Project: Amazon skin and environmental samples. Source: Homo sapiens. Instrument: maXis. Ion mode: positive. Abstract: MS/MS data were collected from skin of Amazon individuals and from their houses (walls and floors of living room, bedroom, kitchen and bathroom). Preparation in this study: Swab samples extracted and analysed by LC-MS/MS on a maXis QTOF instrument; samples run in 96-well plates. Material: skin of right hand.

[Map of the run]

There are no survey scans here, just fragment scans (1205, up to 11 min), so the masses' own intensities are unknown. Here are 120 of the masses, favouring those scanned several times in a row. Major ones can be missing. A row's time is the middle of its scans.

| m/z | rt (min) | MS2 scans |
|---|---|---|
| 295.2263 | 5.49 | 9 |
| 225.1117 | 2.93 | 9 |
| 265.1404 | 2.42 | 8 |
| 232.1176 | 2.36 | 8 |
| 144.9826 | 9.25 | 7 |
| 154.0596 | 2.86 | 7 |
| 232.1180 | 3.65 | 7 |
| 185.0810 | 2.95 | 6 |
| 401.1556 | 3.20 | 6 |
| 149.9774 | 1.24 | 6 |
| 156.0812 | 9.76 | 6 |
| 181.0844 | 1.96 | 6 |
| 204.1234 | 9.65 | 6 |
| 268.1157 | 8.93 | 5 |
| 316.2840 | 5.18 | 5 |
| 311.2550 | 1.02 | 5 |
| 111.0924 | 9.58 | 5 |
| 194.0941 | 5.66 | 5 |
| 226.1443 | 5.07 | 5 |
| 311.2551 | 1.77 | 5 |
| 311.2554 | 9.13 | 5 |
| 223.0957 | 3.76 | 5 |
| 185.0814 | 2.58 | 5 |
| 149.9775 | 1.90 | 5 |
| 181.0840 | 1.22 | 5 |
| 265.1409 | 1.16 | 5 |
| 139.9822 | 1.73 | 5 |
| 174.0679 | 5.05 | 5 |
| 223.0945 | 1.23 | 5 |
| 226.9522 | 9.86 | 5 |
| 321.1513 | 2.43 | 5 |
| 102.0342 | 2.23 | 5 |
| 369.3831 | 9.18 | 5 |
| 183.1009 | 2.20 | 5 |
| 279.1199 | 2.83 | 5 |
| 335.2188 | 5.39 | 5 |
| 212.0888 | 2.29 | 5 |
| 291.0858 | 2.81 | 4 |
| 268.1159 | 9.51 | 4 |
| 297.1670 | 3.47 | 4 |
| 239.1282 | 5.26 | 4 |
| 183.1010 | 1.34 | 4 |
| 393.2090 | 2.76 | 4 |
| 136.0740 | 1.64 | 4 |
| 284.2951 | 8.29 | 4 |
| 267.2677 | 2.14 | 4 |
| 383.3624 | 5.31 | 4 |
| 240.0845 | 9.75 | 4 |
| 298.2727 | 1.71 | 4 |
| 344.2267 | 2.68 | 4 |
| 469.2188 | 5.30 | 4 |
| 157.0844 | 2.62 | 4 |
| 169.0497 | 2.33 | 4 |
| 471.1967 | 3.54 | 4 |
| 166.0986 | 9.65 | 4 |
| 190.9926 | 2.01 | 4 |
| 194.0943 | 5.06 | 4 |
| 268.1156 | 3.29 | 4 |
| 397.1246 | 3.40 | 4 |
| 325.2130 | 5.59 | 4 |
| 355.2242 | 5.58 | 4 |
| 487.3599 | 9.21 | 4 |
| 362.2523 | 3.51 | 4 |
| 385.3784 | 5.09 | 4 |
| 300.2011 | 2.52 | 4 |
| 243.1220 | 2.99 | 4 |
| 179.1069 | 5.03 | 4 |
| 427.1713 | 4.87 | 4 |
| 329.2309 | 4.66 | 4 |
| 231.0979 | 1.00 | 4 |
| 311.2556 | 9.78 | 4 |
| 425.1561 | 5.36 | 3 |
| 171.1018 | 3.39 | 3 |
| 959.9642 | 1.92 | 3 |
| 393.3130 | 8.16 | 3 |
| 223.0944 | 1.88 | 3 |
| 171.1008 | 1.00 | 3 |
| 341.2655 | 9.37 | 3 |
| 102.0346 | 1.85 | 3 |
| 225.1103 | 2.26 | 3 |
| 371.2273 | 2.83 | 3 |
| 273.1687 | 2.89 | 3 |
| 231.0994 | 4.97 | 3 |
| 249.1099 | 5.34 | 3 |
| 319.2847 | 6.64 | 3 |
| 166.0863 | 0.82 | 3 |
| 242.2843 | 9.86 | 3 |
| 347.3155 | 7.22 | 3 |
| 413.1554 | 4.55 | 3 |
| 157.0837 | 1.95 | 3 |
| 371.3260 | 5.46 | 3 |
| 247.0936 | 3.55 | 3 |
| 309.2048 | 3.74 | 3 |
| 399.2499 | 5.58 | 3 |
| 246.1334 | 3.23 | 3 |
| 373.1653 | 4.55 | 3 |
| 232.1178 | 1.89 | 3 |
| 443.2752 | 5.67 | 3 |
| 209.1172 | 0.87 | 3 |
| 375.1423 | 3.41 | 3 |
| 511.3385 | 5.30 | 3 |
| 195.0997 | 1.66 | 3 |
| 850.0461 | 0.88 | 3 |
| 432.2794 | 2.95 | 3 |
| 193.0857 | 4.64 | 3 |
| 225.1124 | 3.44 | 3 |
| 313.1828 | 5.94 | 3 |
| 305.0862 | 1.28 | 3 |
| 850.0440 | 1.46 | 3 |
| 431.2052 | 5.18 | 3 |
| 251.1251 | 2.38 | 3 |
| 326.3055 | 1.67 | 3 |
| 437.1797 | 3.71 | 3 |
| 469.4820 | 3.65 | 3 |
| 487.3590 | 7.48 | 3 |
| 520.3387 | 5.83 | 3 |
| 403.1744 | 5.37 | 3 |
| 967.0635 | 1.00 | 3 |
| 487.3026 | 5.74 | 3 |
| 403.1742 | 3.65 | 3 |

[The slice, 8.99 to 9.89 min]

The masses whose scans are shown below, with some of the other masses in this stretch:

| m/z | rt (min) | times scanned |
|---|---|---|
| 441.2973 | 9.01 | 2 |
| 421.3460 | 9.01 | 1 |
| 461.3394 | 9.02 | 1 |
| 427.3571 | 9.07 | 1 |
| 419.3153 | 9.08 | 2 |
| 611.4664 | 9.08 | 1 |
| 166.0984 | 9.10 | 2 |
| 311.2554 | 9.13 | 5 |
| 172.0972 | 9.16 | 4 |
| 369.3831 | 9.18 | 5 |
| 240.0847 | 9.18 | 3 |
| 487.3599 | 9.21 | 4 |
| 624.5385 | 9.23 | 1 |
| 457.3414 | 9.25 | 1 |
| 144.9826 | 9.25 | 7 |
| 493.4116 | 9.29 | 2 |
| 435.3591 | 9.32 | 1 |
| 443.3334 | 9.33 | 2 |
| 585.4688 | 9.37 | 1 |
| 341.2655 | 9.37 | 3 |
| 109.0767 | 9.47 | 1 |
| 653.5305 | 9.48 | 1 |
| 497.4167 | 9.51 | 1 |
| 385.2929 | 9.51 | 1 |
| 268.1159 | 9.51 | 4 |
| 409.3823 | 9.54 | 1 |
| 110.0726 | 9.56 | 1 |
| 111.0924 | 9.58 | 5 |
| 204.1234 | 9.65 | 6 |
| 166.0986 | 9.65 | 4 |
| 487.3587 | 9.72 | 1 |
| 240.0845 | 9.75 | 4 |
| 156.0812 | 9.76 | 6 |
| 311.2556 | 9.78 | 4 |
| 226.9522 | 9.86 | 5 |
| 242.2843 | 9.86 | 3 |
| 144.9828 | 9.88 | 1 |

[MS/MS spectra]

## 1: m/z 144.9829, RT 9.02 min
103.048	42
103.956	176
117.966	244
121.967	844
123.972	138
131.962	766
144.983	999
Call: Reads as inorganic or metal-containing ion. Confidence 0.80.

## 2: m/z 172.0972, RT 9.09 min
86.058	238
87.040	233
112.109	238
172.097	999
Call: Best ion formula, uncertain: C8H14NO3+.

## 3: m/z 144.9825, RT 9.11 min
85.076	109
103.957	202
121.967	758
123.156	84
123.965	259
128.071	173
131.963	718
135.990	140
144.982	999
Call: Reads as inorganic or metal-containing ion. Confidence 0.80.

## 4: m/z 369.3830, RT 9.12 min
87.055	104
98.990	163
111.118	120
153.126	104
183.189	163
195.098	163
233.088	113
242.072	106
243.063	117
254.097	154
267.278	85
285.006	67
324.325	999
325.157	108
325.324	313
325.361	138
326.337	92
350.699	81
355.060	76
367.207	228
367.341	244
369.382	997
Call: Mass differences fit C2H7N to 324.325. By mass alone: 111.118 C8H15+, 87.055 C3H7N2O+. Formula: undetermined. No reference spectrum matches.

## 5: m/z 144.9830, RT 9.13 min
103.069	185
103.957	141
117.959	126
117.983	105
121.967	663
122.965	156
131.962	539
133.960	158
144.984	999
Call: Reads as inorganic or metal-containing ion. Confidence 0.80.

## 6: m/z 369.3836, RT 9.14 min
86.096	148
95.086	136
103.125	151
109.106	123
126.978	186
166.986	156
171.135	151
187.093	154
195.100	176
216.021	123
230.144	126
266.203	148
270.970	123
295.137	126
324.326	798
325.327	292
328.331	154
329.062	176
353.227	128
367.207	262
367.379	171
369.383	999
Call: Best ion formula, uncertain: C23H49N2O+.

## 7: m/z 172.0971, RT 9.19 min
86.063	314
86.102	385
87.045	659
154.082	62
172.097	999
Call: The ion is C8H14NO3+.

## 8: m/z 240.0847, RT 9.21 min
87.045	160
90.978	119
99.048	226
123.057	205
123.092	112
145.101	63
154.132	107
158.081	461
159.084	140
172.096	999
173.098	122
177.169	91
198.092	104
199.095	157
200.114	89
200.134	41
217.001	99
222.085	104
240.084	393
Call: Best ion formula, uncertain: C9H15NNaO5+. Another ion of the same compound would help confirm this. Confidence 0.89.
Peaks: 90.978: C3NaO2+; 158.081: C7H12NO3+; 172.096: C8H14NO3+; 240.084: C9H15NNaO5+ precursor

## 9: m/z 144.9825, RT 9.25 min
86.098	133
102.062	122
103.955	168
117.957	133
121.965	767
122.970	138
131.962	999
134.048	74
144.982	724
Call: Best ion formula, uncertain: C5H2N2NaS+. This scan alone may not settle the call. Some main peaks are unassigned, so the spectrum may be mixed.

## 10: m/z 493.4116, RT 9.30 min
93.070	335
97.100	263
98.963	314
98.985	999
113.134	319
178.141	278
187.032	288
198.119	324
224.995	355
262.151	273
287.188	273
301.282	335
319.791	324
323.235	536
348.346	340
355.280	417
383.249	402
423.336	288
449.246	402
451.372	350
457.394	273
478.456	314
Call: By mass alone: 97.100 C7H13+, 93.070 C7H9+. Formula: undetermined. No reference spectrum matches.

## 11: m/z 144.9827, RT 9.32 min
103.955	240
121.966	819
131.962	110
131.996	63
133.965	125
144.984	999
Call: Reads as iron adduct ion (FeC3H7NO2+). Confidence 0.95.

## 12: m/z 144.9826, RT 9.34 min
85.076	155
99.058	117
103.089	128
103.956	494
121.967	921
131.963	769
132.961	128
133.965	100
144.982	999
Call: Reads as inorganic or metal-containing ion. Confidence 0.80.

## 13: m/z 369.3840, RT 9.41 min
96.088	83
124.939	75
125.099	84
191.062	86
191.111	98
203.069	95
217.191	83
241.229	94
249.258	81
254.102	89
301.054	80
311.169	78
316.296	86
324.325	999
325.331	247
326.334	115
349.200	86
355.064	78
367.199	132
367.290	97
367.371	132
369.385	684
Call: C23H49N2O+; most likely C23H48N2O as [M+H]+. No structure assigned. Confidence 0.85.
Chance of each structure for C23H48N2O [M+H]+: Stearamidopropyl dimethylamine, CCCCCCCCCCCCCCCCCC(=O)NCCCN(C)C: 31%; N-[3-(dimethylamino)propyl]-16-methylheptadecanamide, CC(C)CCCCCCCCCCCCCCC(=O)NCCCN(C)C: 15%; N-[1-(dimethylamino)propan-2-yl]octadecanamide, CCCCCCCCCCCCCCCCCC(=O)NC(C)CN(C)C: 3%; none of these: 51%
Peaks: 241.229: C14H29N2O+; 324.325: C21H42NO+; 369.385: C23H49N2O+ precursor

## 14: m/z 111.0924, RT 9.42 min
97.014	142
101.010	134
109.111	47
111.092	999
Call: Best ion formula, uncertain: C6H11N2+. This scan alone may not settle the call.

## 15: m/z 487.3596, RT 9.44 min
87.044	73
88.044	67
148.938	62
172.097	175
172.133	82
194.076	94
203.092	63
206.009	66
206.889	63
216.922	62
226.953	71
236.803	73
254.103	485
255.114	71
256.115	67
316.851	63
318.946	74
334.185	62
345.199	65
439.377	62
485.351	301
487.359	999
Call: By mass alone: 172.097 C8H14NO3+, 87.044 C4H7O2+. Formula: undetermined. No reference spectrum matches.

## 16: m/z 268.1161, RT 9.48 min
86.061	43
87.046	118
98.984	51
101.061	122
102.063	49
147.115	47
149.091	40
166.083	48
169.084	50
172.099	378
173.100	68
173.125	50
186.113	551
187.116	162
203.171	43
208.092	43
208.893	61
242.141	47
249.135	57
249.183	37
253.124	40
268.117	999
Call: Best ion formula, uncertain: C11H19NNaO5+. This scan alone may not settle the call.

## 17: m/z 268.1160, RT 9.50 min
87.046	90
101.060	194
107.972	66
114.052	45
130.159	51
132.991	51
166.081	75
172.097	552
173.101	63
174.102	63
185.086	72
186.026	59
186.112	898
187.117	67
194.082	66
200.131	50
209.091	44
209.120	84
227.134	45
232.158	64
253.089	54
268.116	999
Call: C11H19NNaO5+; most likely C11H19NO5 as [M+Na]+. No structure assigned. This scan alone may not settle the call. Confidence 0.74.
Chance of each structure for C11H19NO5 [M+Na]+: CC(=O)OCCCN(CCOC(C)=O)C(C)=O (in silico): 8%; 2-(2-propanoyloxypropanoylamino)ethyl propanoate, CCC(=O)OCCNC(=O)C(C)OC(=O)CC: 3%; none of these: 89%
Peaks: 101.060: C5H9O2+; 114.052: C3H9NNaO2+; 172.097: C8H14NO3+; 186.112: C9H16NO3+; 194.082: C10H12NO3+; 268.116: C11H19NNaO5+ precursor

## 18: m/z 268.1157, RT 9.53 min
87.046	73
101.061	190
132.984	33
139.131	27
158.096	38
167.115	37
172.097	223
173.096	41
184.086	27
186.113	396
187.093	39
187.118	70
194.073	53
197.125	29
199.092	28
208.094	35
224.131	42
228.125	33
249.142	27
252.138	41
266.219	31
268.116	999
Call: C11H19NNaO5+; most likely C11H19NO5 as [M+Na]+. No structure assigned. This scan alone may not settle the call. Confidence 0.73.
Peaks: 101.061: C5H9O2+; 172.097: C8H14NO3+; 186.113: C9H16NO3+; 208.094: C9H15NNaO3+; 268.116: C11H19NNaO5+ precursor

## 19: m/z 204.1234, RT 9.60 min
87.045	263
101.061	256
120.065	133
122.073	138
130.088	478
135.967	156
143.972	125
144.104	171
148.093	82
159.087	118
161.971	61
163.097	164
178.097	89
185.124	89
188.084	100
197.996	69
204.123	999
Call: Best ion formula, uncertain: C9H18NO4+.

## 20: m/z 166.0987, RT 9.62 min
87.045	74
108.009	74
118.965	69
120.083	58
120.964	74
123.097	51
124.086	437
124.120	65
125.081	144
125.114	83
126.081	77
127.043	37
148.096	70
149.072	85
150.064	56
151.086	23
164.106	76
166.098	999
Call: Best ion formula, uncertain: C8H12N3O+. This scan alone may not settle the call.

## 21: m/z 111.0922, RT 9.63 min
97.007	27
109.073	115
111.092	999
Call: Best ion formula, uncertain: C6H11N2+. This scan alone may not settle the call.

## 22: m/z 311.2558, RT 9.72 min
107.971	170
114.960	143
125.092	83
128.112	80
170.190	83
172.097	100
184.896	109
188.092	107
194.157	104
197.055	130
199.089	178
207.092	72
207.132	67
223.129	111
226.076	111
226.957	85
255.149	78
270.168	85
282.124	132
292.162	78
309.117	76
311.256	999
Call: Formula: undetermined. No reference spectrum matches.

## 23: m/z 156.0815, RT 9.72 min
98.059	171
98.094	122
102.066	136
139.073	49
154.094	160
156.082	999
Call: Best ion formula, uncertain: C11H10N+. This scan alone may not settle the call.

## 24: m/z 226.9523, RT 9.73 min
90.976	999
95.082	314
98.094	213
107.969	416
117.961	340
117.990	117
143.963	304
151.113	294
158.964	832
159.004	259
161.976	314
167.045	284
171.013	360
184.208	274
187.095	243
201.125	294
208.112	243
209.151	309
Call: Reads as salt cluster ion. This scan alone may not settle the call. Confidence 0.78.

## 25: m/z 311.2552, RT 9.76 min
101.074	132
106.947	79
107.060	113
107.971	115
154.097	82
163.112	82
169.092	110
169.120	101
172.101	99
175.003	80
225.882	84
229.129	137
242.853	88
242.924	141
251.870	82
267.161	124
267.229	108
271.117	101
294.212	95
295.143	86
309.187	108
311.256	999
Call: By mass alone: 154.097 C7H12N3O+, 107.060 C6H7N2+. Formula: undetermined. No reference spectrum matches.

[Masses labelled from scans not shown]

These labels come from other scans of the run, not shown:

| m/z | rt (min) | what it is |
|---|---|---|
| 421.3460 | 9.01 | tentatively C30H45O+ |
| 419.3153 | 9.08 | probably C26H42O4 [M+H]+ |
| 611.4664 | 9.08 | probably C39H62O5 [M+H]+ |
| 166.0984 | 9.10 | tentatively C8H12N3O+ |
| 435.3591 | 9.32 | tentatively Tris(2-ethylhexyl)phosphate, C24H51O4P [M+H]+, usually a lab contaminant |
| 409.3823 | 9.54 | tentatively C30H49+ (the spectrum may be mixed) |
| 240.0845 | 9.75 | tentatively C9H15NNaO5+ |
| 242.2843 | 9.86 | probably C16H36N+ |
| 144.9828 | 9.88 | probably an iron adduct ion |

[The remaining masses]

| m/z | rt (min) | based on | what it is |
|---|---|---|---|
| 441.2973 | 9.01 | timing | probably [M+Na]+ of the molecule that gives 419.3153 (C26H42O4) |
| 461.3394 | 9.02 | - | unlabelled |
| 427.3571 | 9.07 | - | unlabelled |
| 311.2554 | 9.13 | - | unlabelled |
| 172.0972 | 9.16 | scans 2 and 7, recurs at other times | tentatively C8H14NO3+ (perhaps background, or a peak's tail) |
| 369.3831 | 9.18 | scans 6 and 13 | probably C23H48N2O [M+H]+ |
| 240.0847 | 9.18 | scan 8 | tentatively C9H15NNaO5+ |
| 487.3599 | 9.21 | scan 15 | unlabelled |
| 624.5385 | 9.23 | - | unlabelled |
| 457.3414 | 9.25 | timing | probably [M+Na]+ of the molecule that gives 435.3591 (tentatively Tris(2-ethylhexyl)phosphate), usually a lab contaminant |
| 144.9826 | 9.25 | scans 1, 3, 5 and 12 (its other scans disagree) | probably an inorganic or metal-containing ion |
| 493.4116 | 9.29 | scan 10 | unlabelled |
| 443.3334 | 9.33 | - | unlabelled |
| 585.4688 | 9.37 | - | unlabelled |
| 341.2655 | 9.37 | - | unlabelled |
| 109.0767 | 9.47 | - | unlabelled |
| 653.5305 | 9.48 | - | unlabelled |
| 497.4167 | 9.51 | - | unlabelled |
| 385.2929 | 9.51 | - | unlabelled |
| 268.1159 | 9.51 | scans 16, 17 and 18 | probably C11H19NO5 [M+Na]+ |
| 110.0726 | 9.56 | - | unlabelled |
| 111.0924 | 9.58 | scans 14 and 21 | tentatively C6H11N2+ |
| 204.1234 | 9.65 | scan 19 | tentatively C9H18NO4+ |
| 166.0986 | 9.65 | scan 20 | tentatively C8H12N3O+ |
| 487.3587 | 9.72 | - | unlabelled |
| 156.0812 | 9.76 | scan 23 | tentatively C11H10N+ |
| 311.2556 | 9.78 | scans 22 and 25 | unlabelled |
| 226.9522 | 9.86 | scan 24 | probably a salt cluster ion |

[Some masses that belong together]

- At 9.08 min, 2 masses probably come from one molecule, C26H42O4: 419.3153 [M+H]+ and 441.2973 [M+Na]+.
- At 9.32 min, 2 masses probably come from one molecule, tentatively Tris(2-ethylhexyl)phosphate (C24H51O4P), usually a lab contaminant: 435.3591 [M+H]+ and 457.3414 [M+Na]+.